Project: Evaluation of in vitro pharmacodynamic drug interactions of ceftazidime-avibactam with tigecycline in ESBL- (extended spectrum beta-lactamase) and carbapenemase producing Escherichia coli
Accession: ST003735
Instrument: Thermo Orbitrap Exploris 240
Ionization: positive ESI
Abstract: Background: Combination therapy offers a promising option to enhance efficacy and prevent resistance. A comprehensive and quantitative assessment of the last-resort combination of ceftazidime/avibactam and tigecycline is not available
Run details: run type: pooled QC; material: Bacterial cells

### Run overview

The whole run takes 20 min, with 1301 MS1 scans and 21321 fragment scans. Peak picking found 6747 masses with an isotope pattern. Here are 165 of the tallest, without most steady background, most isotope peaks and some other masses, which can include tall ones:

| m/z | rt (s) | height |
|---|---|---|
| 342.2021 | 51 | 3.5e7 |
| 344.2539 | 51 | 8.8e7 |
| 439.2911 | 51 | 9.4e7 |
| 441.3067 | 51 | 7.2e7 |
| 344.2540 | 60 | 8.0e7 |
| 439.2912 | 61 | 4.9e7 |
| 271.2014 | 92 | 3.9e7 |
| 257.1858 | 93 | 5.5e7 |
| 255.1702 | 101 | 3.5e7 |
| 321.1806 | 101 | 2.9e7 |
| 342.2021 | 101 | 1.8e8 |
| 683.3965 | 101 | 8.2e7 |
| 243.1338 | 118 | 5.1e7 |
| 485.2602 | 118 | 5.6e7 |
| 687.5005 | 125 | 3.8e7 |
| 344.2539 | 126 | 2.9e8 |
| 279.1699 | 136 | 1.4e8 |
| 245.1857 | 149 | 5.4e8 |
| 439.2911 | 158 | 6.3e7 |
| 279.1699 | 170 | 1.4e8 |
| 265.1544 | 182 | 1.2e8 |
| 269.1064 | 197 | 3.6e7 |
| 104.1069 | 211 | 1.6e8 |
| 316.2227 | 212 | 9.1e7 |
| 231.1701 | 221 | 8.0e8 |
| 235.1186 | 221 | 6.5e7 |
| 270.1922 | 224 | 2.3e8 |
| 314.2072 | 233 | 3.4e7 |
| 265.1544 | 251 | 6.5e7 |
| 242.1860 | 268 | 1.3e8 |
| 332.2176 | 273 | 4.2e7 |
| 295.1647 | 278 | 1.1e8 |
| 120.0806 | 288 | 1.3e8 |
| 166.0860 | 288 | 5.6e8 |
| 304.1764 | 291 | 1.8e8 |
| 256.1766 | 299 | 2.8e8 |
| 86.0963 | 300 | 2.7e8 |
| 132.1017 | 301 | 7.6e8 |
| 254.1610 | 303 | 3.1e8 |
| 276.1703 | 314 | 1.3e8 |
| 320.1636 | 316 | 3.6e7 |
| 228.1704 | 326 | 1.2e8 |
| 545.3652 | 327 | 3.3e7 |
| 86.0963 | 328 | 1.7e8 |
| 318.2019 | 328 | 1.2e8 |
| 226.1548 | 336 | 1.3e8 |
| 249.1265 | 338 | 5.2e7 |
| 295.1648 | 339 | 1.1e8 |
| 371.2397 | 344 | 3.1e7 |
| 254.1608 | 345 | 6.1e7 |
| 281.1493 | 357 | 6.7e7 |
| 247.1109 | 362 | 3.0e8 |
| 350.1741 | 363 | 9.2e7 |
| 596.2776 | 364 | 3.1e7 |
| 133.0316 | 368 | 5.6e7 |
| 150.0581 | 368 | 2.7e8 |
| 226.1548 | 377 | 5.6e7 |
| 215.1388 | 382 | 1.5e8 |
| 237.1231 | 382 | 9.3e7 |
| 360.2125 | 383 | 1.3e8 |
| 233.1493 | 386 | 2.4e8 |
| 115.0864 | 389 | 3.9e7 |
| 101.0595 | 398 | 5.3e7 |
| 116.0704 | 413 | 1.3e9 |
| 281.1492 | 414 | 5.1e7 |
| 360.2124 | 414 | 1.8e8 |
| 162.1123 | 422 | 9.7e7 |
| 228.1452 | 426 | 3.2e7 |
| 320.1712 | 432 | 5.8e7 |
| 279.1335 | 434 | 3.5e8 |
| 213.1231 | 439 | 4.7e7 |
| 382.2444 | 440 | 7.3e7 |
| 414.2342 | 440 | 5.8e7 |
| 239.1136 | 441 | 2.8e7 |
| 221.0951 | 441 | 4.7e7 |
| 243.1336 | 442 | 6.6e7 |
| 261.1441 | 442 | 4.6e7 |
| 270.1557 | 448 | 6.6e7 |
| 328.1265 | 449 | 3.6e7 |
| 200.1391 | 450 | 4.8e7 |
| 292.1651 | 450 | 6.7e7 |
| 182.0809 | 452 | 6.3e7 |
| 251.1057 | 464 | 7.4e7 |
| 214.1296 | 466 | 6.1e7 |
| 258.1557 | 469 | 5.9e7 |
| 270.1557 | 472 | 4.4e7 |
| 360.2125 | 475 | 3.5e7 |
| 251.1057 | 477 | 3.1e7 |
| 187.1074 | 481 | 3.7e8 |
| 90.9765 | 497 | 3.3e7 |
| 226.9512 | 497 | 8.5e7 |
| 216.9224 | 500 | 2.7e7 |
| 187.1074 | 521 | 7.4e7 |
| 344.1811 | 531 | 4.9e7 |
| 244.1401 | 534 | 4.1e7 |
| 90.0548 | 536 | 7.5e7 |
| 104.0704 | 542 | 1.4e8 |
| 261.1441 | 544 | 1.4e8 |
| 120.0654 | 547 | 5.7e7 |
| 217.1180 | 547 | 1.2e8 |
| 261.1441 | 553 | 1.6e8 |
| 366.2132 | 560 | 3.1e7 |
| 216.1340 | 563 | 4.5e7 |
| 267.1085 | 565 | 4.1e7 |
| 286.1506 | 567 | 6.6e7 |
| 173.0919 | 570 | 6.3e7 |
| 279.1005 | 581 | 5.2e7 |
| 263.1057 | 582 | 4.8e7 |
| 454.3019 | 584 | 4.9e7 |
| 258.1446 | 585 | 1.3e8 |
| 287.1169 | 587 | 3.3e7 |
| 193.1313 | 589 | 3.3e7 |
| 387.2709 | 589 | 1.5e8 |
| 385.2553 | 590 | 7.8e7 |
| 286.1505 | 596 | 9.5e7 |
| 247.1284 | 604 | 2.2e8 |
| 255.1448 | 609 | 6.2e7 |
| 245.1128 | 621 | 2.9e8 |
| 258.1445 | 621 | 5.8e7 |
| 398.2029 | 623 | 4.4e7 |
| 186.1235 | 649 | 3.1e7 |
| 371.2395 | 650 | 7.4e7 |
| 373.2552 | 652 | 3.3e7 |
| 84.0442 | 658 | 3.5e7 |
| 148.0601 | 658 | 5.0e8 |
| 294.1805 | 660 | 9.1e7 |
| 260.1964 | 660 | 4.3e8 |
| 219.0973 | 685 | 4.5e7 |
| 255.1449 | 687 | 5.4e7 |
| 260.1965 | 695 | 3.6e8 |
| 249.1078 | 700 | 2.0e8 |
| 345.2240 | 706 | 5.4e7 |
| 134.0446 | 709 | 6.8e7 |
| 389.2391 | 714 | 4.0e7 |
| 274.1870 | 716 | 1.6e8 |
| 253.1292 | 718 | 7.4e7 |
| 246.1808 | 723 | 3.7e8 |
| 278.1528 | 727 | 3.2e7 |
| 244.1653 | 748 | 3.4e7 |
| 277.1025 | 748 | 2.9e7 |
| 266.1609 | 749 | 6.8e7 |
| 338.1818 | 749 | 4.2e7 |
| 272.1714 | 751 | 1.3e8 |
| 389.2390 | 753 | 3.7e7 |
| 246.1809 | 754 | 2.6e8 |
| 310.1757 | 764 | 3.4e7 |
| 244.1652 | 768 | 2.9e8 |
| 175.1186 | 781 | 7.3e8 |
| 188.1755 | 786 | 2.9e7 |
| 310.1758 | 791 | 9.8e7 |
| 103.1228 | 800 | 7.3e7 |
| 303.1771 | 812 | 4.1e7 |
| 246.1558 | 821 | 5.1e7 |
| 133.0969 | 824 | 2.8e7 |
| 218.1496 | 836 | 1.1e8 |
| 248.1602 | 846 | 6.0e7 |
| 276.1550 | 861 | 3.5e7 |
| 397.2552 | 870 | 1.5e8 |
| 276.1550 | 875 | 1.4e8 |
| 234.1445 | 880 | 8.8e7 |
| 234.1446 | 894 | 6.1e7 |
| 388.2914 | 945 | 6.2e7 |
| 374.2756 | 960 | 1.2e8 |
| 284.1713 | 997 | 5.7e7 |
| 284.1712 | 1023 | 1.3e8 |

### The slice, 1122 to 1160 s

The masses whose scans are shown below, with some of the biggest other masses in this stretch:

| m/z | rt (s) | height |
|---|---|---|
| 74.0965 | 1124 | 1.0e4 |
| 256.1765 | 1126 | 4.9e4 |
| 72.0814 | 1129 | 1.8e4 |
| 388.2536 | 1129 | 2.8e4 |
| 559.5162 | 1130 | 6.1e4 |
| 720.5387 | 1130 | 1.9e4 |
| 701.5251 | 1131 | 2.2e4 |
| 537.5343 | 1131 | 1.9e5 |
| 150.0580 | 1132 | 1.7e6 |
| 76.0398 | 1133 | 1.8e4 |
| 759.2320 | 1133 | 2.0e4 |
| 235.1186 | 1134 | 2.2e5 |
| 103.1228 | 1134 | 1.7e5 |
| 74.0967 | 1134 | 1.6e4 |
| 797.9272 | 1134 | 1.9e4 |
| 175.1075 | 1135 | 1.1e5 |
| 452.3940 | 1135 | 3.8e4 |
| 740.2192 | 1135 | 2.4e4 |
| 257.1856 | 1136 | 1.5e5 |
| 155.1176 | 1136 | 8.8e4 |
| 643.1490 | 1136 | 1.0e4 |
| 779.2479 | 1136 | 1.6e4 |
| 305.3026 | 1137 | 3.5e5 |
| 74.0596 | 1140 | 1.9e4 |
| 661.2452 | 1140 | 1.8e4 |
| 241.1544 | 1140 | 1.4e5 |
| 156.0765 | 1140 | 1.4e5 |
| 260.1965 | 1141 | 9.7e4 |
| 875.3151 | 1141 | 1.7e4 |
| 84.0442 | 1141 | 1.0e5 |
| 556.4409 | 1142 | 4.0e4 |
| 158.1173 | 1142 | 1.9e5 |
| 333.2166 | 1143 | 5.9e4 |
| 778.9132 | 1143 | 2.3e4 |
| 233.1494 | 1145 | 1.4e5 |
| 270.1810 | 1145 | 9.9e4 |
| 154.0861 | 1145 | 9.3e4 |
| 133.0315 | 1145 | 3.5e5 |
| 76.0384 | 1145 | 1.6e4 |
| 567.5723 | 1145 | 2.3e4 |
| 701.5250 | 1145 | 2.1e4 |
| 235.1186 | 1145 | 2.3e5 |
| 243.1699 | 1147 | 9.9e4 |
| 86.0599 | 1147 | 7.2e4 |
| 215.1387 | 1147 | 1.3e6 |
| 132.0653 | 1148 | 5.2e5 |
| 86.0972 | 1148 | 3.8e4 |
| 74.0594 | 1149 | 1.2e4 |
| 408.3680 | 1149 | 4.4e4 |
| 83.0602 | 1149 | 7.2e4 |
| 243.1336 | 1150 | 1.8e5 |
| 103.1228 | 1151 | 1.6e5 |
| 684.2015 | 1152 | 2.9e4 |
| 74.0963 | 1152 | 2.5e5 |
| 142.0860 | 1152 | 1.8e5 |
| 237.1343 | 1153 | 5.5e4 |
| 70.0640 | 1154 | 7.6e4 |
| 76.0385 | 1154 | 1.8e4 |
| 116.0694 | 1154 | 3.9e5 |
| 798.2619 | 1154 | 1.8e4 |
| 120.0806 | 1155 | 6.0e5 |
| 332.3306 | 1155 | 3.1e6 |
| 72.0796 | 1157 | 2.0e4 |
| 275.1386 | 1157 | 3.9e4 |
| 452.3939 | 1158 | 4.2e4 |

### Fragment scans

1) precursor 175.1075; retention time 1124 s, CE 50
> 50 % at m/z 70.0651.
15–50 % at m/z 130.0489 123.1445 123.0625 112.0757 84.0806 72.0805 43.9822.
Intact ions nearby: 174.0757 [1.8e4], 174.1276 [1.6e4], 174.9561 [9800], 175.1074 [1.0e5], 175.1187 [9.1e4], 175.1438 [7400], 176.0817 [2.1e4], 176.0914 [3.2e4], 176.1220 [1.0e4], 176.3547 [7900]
The ion is C7H15N2O3+. Estimated probability 1.00. Likely class: Carboxylic acids and derivatives.
Annotated peaks: 130.0489 C5H8NO3+ (loss of C2H7N); 112.0757 C6H10NO+ (loss of CH5NO2); 84.0806 C5H10N+ (loss of C2H5NO3); 72.0805 C4H10N+; 70.0651 C4H8N+

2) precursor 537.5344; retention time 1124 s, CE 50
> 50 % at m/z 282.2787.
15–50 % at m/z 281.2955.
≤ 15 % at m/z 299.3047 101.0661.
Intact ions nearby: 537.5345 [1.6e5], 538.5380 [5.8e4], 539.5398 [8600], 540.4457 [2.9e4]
Likely formula C34H68N2O2 ([M+H]+, ion C34H69N2O2+). Estimated probability 0.99. Likely class: Fatty Acyls.
Annotated peaks: 299.3047 C18H39N2O+; 282.2787 C18H36NO+; 281.2955 C18H37N2+
Candidates for C34H68N2O2 [M+H]+, with the chance of each: N-[2-(hexadecanoylamino)ethyl]hexadecanamide, CCCCCCCCCCCCCCCC(=O)NCCNC(=O)CCCCCCCCCCCCCCC (0.56); 2-hexyl-N-[2-(2-hexyldecanoylamino)ethyl]decanamide, CCCCCCCCC(CCCCCC)C(=O)NCCNC(=O)C(CCCCCC)CCCCCCCC (0.04); not listed (0.40)

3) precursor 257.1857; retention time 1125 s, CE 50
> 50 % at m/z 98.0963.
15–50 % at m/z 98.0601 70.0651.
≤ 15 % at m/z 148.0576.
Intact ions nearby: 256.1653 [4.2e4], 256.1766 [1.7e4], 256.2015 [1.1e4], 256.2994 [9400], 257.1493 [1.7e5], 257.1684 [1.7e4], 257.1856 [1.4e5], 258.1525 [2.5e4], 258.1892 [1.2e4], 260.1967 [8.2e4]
The ion is C13H25N2O3+. Estimated probability 0.97.
Annotated peaks: 98.0963 C6H12N+; 98.0601 C5H8NO+; 70.0651 C4H8N+

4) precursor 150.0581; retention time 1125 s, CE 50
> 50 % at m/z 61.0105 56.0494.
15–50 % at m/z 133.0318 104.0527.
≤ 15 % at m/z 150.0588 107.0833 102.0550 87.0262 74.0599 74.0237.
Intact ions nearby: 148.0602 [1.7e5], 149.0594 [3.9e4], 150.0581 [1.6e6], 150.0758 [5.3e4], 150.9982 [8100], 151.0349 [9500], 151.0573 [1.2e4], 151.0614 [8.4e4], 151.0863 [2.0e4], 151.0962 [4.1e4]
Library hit: Methionine; C5H11NO2S; [M+H]+; CSCCC(N)C(=O)O.
Annotated peaks: 150.0588 precursor; 133.0318 C5H9O2S+ (loss of NH3); 104.0527 C4H10NS+ (loss of CH2O2); 102.0550 C4H8NO2+ (loss of CH4S); 87.0262 C4H7S+ (loss of CH5NO2); 74.0599 C3H8NO+ (loss of C2H4OS); 74.0237 C2H4NO2+ (loss of C3H8S); 61.0105 C2H5S+ (loss of C3H7NO2); 56.0494 C3H6N+ (loss of C2H6O2S)

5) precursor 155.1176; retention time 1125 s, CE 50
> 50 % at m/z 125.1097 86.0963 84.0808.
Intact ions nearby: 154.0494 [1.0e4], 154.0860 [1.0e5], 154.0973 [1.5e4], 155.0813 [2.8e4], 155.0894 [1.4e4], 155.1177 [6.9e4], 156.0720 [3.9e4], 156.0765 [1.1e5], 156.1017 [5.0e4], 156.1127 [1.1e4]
Likely formula C8H14N2O ([M+H]+, ion C8H15N2O+). Estimated probability 0.88.
Annotated peaks: 86.0963 C5H12N+ (loss of C3H3NO); 84.0808 C5H10N+ (loss of C3H5NO)

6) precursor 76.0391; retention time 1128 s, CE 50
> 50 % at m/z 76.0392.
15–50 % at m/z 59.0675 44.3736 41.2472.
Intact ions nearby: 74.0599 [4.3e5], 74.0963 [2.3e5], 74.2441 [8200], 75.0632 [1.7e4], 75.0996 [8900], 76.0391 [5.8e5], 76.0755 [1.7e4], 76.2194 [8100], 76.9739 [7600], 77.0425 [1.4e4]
Best ion formula, uncertain: C2H6NO2+. This scan alone may not settle the call. Much of the strong signal is not assigned to this ion.

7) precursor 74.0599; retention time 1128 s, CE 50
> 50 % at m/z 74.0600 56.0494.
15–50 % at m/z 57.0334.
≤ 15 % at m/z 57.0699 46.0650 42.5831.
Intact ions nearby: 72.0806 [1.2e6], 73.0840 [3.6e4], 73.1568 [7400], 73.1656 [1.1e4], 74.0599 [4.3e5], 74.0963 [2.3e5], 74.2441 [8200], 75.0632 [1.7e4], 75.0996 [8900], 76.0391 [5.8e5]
Likely formula C3H7NO ([M+H]+, ion C3H8NO+). Estimated probability 0.89.
Annotated peaks: 74.0600 precursor; 57.0334 C3H5O+ (loss of NH3); 56.0494 C3H6N+ (loss of H2O); 46.0650 C2H8N+ (loss of CO)
Candidates for C3H7NO [M+H]+, with the chance of each: Aminoacetone, CC(=O)CN (0.39); Propanamide, CCC(N)=O (0.09); 2-aminoprop-2-en-1-ol, C=C(N)CO (0.03); not listed (0.49)

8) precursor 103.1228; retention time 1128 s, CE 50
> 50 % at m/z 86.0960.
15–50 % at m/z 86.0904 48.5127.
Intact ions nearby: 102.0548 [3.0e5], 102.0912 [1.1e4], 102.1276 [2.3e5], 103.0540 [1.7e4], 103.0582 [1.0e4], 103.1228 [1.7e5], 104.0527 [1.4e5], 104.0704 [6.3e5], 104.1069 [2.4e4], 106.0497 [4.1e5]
Likely formula C5H14N2 ([M+H]+, ion C5H15N2+). This scan alone may not settle the call. Estimated probability 0.78.
Annotated peaks: 86.0960 C5H12N+ (loss of NH3)
Candidates for C5H14N2 [M+H]+, with the chance of each: Cadaverine, NCCCCCN (0.33); Dimethylaminopropylamine, CN(C)CCCN (0.06); N'-methyl-N'-propan-2-ylmethanediamine, CC(C)N(C)CN (0.04); not listed (0.57)

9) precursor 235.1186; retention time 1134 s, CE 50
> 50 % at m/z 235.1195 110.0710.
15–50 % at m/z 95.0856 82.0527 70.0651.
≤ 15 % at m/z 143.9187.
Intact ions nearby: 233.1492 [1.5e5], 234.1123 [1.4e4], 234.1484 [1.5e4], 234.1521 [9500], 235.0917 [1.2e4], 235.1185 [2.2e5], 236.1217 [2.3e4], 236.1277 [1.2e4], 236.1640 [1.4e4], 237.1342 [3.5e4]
The ion is C11H15N4O2+. Estimated probability 1.00. Likely class: Carboxylic acids and derivatives.
Annotated peaks: 235.1195 precursor; 110.0710 C5H8N3+; 95.0856 C7H11+; 70.0651 C4H8N+

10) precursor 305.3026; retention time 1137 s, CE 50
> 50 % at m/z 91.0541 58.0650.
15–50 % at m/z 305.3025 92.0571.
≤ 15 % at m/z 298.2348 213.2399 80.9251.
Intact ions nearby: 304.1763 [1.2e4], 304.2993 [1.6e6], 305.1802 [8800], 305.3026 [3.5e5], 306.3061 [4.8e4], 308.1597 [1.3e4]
Benzododecinium, CCCCCCCCCCCC[N+](C)(C)Cc1ccccc1 or a close isomer (C21H38N, [M]+). What was isolated is the M+1 isotope of that ion. Estimated probability 0.90.

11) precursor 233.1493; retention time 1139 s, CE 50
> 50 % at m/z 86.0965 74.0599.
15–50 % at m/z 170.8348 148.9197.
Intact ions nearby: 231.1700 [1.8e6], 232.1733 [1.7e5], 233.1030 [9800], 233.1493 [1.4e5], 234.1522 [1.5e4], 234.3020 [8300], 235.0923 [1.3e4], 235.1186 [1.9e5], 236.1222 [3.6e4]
The ion is C10H21N2O4+. Estimated probability 0.99. Likely class: Carboxylic acids and derivatives.
Annotated peaks: 86.0965 C5H12N+; 74.0599 C3H8NO+

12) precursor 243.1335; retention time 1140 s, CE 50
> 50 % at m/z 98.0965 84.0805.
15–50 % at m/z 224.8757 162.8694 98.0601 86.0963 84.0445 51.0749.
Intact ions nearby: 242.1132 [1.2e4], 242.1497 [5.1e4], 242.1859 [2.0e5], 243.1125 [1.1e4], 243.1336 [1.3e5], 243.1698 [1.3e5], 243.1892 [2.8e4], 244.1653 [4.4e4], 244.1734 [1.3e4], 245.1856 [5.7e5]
The ion is C11H19N2O4+. Estimated probability 0.99.
Annotated peaks: 98.0965 C6H12N+; 98.0601 C5H8NO+; 86.0963 C5H12N+; 84.0805 C5H10N+; 84.0445 C4H6NO+

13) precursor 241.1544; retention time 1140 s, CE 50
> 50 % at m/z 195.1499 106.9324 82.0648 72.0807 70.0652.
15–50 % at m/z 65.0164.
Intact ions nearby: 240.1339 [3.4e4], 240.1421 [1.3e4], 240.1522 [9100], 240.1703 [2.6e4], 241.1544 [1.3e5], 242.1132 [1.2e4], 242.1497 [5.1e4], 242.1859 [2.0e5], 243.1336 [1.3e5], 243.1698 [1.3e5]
The ion is C12H21N2O3+. Estimated probability 1.00. Likely class: Carboxylic acids and derivatives.
Annotated peaks: 195.1499 C11H19N2O+ (loss of CH2O2); 82.0648 C5H8N+; 72.0807 C4H10N+; 70.0652 C4H8N+

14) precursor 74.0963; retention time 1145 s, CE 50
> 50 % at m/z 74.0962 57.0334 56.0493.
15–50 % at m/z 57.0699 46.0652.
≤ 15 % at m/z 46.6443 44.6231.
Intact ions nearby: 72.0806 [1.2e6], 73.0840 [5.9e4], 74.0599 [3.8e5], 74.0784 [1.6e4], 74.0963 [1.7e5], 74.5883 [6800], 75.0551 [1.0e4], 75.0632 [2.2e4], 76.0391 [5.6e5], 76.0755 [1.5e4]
Likely formula C4H11N ([M+H]+, ion C4H12N+). The spectrum may be mixed.

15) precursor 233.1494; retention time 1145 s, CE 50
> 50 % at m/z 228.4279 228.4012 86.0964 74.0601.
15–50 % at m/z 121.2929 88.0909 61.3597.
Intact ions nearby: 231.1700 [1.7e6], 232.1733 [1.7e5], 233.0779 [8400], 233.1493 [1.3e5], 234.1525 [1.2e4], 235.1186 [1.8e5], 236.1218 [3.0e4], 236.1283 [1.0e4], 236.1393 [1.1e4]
Likely formula C10H20N2O4 ([M+H]+, ion C10H21N2O4+). Much of the strong signal is not assigned to this ion.

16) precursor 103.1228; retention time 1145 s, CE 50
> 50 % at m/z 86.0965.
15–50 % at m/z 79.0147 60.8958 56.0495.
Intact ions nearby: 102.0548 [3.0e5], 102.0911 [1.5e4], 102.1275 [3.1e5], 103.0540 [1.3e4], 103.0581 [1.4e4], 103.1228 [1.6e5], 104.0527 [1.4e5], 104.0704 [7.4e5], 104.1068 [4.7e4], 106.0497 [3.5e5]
Likely formula C5H14N2 ([M+H]+, ion C5H15N2+). Estimated probability 0.94.
Annotated peaks: 86.0965 C5H12N+ (loss of NH3); 56.0495 C3H6N+
Candidates for C5H14N2 [M+H]+, with the chance of each: Cadaverine, NCCCCCN (0.34); N-Isopropylethylenediamine, CC(C)NCCN (0.06); Dimethylaminopropylamine, CN(C)CCCN (0.06); not listed (0.54)

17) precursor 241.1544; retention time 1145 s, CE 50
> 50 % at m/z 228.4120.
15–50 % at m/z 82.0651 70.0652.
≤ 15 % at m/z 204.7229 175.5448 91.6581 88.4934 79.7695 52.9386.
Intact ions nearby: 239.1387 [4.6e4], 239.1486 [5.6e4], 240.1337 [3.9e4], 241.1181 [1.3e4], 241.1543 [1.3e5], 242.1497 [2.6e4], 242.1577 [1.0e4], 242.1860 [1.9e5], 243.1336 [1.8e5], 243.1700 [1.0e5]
Likely formula C12H20N2O3 ([M+H]+, ion C12H21N2O3+). Much of the strong signal is not assigned to this ion.

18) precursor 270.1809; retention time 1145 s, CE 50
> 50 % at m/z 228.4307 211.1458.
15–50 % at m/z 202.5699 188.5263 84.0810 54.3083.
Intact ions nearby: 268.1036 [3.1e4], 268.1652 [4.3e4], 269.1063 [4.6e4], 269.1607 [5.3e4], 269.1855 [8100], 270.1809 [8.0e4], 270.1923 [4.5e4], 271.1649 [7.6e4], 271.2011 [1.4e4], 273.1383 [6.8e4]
The ion is C13H24N3O3+. This scan alone may not settle the call. Much of the strong signal is not assigned to this ion.

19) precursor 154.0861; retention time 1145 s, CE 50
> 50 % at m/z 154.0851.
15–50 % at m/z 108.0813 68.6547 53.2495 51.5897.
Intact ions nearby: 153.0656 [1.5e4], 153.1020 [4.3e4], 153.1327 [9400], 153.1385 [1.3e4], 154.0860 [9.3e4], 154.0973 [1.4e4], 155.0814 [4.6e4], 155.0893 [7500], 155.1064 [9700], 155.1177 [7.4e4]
The ion is C8H12NO2+. This scan alone may not settle the call.

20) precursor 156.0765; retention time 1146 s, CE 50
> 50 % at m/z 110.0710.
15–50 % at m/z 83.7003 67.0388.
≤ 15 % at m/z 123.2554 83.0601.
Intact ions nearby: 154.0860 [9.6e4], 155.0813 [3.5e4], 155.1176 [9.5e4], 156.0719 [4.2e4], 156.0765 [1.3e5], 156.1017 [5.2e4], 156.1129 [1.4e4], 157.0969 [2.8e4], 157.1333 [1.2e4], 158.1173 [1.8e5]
Likely formula C6H9N3O2 ([M+H]+, ion C6H10N3O2+). Estimated probability 0.85.
Annotated peaks: 110.0710 C5H8N3+ (loss of CH2O2); 83.0601 C4H7N2+ (loss of C2H3NO2)
Candidates for C6H9N3O2 [M+H]+, with the chance of each: histidine, NC(Cc1c[nH]cn1)C(=O)O (0.37); 2-(1-aminoimidazol-4-yl)propanoic acid, CC(C(=O)O)c1cn(N)cn1 (0.04); not listed (0.59)

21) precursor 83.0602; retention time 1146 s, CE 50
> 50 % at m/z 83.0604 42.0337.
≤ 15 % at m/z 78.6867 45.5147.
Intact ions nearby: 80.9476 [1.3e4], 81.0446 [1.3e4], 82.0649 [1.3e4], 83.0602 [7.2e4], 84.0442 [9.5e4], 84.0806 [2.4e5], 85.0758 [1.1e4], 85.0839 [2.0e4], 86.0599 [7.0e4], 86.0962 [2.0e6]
The ion is C4H7N2+. This scan alone may not settle the call. Estimated probability 0.96.
Annotated peaks: 83.0604 precursor; 42.0337 C2H4N+ (loss of C2H3N)

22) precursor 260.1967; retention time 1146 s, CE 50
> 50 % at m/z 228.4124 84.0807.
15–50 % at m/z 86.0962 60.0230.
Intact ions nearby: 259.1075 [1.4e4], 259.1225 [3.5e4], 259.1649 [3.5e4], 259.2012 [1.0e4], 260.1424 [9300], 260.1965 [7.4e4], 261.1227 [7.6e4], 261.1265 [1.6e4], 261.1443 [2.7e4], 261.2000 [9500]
Best ion formula, uncertain: C12H26N3O3+. Much of the strong signal is not assigned to this ion.

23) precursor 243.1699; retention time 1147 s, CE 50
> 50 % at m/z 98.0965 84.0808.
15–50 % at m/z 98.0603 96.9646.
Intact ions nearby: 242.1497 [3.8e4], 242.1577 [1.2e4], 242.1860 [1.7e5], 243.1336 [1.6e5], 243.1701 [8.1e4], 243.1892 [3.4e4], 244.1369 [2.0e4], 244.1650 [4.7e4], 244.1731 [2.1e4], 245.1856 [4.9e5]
Likely formula C12H22N2O3 ([M+H]+, ion C12H23N2O3+). Estimated probability 0.77. The spectrum may be mixed.
Annotated peaks: 98.0965 C6H12N+; 98.0603 C5H8NO+; 84.0808 C5H10N+

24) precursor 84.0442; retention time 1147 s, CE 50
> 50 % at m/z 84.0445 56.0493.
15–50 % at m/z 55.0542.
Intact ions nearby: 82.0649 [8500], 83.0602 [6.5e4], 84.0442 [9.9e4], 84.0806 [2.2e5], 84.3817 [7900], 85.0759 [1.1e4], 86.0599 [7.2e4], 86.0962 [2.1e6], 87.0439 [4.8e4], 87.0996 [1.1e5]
Likely formula C4H5NO ([M+H]+, ion C4H6NO+). Estimated probability 0.80. The spectrum may be mixed.
Annotated peaks: 84.0445 precursor; 56.0493 C3H6N+ (loss of CO)

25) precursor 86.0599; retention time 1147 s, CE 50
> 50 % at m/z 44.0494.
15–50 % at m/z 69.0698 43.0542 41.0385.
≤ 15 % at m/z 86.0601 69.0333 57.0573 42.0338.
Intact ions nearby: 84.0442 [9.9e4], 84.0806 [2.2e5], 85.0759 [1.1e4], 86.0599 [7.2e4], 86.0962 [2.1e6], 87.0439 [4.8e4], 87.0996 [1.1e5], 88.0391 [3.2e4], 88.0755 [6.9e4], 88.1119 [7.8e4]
Likely formula C4H7NO ([M+H]+, ion C4H8NO+). Estimated probability 0.89. The spectrum may be mixed.
Annotated peaks: 86.0601 precursor; 69.0333 C4H5O+ (loss of NH3); 44.0494 C2H6N+ (loss of C2H2O); 43.0542 C3H7+ (loss of HNCO); 42.0338 C2H4N+ (loss of C2H4O); 41.0385 C3H5+ (loss of CH3NO)
Candidates for C4H7NO [M+H]+, with the chance of each: pyrrolidin-3-one, O=C1CCNC1 (0.10); 2-methylazetidin-3-one, CC1NCC1=O (0.03); not listed (0.87)

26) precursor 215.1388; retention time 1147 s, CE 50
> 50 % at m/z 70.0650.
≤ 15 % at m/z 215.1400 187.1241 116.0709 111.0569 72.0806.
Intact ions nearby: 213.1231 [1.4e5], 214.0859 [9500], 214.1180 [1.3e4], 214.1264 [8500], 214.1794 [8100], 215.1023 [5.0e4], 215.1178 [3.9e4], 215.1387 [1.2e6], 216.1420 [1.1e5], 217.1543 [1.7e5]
[M+H]+ of C10H18N2O3; probably H-Pro-Val-OH, CC(C)C(NC(=O)C1CCCN1)C(=O)O or a near isomer. Estimated probability 0.77.
Annotated peaks: 215.1400 precursor; 70.0650 C4H8N+

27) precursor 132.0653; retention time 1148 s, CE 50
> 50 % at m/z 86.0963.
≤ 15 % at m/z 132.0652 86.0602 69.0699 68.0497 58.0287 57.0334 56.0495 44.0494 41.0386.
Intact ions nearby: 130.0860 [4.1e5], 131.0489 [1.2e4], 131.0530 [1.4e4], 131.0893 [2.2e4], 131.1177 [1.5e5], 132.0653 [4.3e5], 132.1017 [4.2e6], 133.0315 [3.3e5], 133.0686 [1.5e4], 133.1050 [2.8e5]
The ion is C5H10NO3+. Much of the strong signal is not assigned to this ion. The spectrum may be mixed.

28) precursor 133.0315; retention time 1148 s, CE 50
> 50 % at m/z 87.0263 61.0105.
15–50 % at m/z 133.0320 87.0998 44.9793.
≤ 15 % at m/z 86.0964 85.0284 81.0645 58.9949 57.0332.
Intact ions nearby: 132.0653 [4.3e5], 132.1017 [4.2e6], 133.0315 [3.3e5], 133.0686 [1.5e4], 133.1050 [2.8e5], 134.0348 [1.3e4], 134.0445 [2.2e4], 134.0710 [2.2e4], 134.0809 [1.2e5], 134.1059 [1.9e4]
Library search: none. Formula: undetermined. Precursor loses CH2O2 to 87.0263. Low-mass fragments fit 85.0284 C4H5O2+, 57.0332 C3H5O+. The spectrum may be mixed.

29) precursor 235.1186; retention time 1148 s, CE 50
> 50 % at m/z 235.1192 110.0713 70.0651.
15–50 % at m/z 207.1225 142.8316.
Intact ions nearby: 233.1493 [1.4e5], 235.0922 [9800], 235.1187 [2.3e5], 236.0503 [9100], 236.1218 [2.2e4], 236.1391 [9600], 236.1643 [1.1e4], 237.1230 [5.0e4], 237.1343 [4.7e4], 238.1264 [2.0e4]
Tentatively Cyclo(his-pro), O=C1C(Cc2cnc[nH]2)N=C(O)C2CCCN12 (C11H14N4O2, [M+H]+). Estimated probability 0.63.
Annotated peaks: 235.1192 precursor; 110.0713 C5H8N3+; 70.0651 C4H8N+
Candidates for C11H14N4O2 [M+H]+, with the chance of each: Cyclo(his-pro), O=C1C(Cc2cnc[nH]2)N=C(O)C2CCCN12 (0.63); not listed (0.37)

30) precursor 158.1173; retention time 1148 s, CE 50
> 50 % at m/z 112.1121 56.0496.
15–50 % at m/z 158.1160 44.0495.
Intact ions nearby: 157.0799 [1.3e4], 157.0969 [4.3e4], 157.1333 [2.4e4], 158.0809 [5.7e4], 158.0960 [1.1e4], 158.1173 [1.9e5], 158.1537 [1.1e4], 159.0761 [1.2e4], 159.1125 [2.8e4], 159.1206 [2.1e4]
Likely formula C8H15NO2 ([M+H]+, ion C8H16NO2+). Estimated probability 0.77.
Annotated peaks: 158.1160 precursor; 112.1121 C7H14N+ (loss of CH2O2); 56.0496 C3H6N+; 44.0495 C2H6N+

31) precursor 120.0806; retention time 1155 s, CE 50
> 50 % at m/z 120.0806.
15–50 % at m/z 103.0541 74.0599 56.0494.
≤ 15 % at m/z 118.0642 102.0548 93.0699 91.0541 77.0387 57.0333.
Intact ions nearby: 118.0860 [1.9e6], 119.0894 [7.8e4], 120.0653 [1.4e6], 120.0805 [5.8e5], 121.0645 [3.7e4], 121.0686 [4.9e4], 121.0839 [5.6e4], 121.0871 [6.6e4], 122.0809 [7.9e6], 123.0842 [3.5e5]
The ion is C8H10N+. Possibly formed in the source. Estimated probability 1.00.
Annotated peaks: 120.0806 precursor; 103.0541 C8H7+ (loss of NH3); 93.0699 C7H9+ (loss of HCN); 91.0541 C7H7+ (loss of CH3N); 77.0387 C6H5+ (loss of C2H5N); 56.0494 C3H6N+ (loss of C5H4)

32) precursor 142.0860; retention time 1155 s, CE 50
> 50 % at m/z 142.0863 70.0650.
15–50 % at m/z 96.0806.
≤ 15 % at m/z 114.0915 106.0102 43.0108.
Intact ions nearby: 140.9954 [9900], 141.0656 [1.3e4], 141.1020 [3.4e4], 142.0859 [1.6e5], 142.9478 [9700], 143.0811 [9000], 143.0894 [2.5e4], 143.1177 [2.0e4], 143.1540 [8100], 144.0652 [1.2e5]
The ion is C7H12NO2+. Estimated probability 1.00.
Annotated peaks: 142.0863 precursor; 114.0915 C6H12NO+ (loss of CO); 96.0806 C6H10N+ (loss of CH2O2); 70.0650 C4H8N+ (loss of C3H4O2)
Candidates for C7H11NO2 [M+H]+, with the chance of each: CC1OC(=O)C2CCCN12 (0.18); not listed (0.82)

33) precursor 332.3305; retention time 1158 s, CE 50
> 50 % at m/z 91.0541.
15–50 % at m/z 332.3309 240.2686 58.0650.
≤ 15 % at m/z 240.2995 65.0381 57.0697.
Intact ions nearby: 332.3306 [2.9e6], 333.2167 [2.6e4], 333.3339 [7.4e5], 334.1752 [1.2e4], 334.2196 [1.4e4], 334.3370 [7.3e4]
The ion is C23H42N+. Estimated probability 1.00. Likely class: Benzene and substituted derivatives.
Annotated peaks: 332.3309 precursor; 240.2686 C16H34N+ (loss of C7H8); 91.0541 C7H7+; 58.0650 C3H8N+

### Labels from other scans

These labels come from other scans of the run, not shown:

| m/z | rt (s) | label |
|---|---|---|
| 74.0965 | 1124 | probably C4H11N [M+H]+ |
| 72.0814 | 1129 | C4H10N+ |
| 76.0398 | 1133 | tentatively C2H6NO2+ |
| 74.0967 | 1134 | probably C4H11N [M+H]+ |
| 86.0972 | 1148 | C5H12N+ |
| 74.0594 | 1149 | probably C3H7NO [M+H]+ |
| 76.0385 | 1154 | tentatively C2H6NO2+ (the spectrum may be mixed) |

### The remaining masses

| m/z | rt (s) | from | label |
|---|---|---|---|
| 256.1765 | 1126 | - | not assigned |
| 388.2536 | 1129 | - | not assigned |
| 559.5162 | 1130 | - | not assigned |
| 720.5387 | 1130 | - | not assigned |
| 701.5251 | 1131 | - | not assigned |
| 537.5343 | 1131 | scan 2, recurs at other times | probably C34H68N2O2 [M+H]+ (perhaps background, or a peak's tail) |
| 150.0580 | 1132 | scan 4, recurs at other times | putatively Methionine, C5H11NO2S [M+H]+ (perhaps background, or a peak's tail) |
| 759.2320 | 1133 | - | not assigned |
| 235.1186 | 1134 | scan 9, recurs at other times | C11H15N4O2+ (perhaps background, or a peak's tail) |
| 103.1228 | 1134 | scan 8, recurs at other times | probably C5H14N2 [M+H]+ (perhaps background, or a peak's tail) |
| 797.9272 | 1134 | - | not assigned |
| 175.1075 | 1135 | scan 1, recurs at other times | C7H15N2O3+ (perhaps background, or a peak's tail) |
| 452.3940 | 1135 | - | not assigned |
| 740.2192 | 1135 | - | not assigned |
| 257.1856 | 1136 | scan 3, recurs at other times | C13H25N2O3+ (perhaps background, or a peak's tail) |
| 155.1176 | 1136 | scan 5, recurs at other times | probably C8H14N2O [M+H]+ (perhaps background, or a peak's tail) |
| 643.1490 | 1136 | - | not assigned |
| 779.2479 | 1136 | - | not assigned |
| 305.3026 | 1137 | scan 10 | perhaps an isotope peak of C21H38N+ |
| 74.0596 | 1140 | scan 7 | probably C3H7NO [M+H]+ |
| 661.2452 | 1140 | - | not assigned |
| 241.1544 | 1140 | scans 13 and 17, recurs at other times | probably C12H20N2O3 [M+H]+ (the spectrum may be mixed) (perhaps background, or a peak's tail) |
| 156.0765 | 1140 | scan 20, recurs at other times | probably C6H9N3O2 [M+H]+ (perhaps background, or a peak's tail) |
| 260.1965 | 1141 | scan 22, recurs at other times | tentatively C12H26N3O3+ (the spectrum may be mixed) (perhaps background, or a peak's tail) |
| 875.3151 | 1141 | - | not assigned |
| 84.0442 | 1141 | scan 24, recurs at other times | probably C4H5NO [M+H]+ (the spectrum may be mixed) (perhaps background, or a peak's tail) |
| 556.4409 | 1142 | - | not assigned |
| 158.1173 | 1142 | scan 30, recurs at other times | probably C8H15NO2 [M+H]+ (perhaps background, or a peak's tail) |
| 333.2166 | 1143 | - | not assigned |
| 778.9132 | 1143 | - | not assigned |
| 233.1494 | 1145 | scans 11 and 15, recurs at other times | probably C10H20N2O4 [M+H]+ (the spectrum may be mixed) (perhaps background, or a peak's tail) |
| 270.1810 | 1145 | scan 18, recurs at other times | probably C13H24N3O3+ (the spectrum may be mixed) (perhaps background, or a peak's tail) |
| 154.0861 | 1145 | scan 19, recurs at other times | probably C8H12NO2+ (perhaps background, or a peak's tail) |
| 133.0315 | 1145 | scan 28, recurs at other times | not assigned (perhaps background, or a peak's tail) |
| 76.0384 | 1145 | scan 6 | tentatively C2H6NO2+ (the spectrum may be mixed) |
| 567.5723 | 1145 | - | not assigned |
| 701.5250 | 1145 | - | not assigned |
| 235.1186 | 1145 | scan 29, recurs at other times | tentatively Cyclo(his-pro), C11H14N4O2 [M+H]+ (perhaps background, or a peak's tail) |
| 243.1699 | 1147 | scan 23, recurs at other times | probably C12H22N2O3 [M+H]+ (the spectrum may be mixed) (perhaps background, or a peak's tail) |
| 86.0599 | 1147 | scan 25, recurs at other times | probably C4H7NO [M+H]+ (the spectrum may be mixed) (perhaps background, or a peak's tail) |
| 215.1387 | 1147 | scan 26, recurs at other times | likely H-Pro-Val-OH or an isomer, C10H18N2O3 [M+H]+ (perhaps background, or a peak's tail) |
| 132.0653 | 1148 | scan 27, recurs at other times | probably C5H10NO3+ (the spectrum may be mixed) (perhaps background, or a peak's tail) |
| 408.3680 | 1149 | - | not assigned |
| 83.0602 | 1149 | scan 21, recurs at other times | probably C4H7N2+ (perhaps background, or a peak's tail) |
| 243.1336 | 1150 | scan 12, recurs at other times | C11H19N2O4+ (perhaps background, or a peak's tail) |
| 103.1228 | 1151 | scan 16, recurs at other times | probably C5H14N2 [M+H]+ (perhaps background, or a peak's tail) |
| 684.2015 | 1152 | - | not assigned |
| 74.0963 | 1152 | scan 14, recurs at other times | probably C4H11N [M+H]+ (the spectrum may be mixed) (perhaps background, or a peak's tail) |
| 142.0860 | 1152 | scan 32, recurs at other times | C7H12NO2+ (perhaps background, or a peak's tail) |
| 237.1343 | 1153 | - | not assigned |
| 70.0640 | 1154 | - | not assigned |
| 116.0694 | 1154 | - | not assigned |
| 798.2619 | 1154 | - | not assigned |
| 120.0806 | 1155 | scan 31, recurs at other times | C8H10N+ (perhaps background, or a peak's tail) |
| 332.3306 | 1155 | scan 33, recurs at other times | C23H42N+ (perhaps background, or a peak's tail) |
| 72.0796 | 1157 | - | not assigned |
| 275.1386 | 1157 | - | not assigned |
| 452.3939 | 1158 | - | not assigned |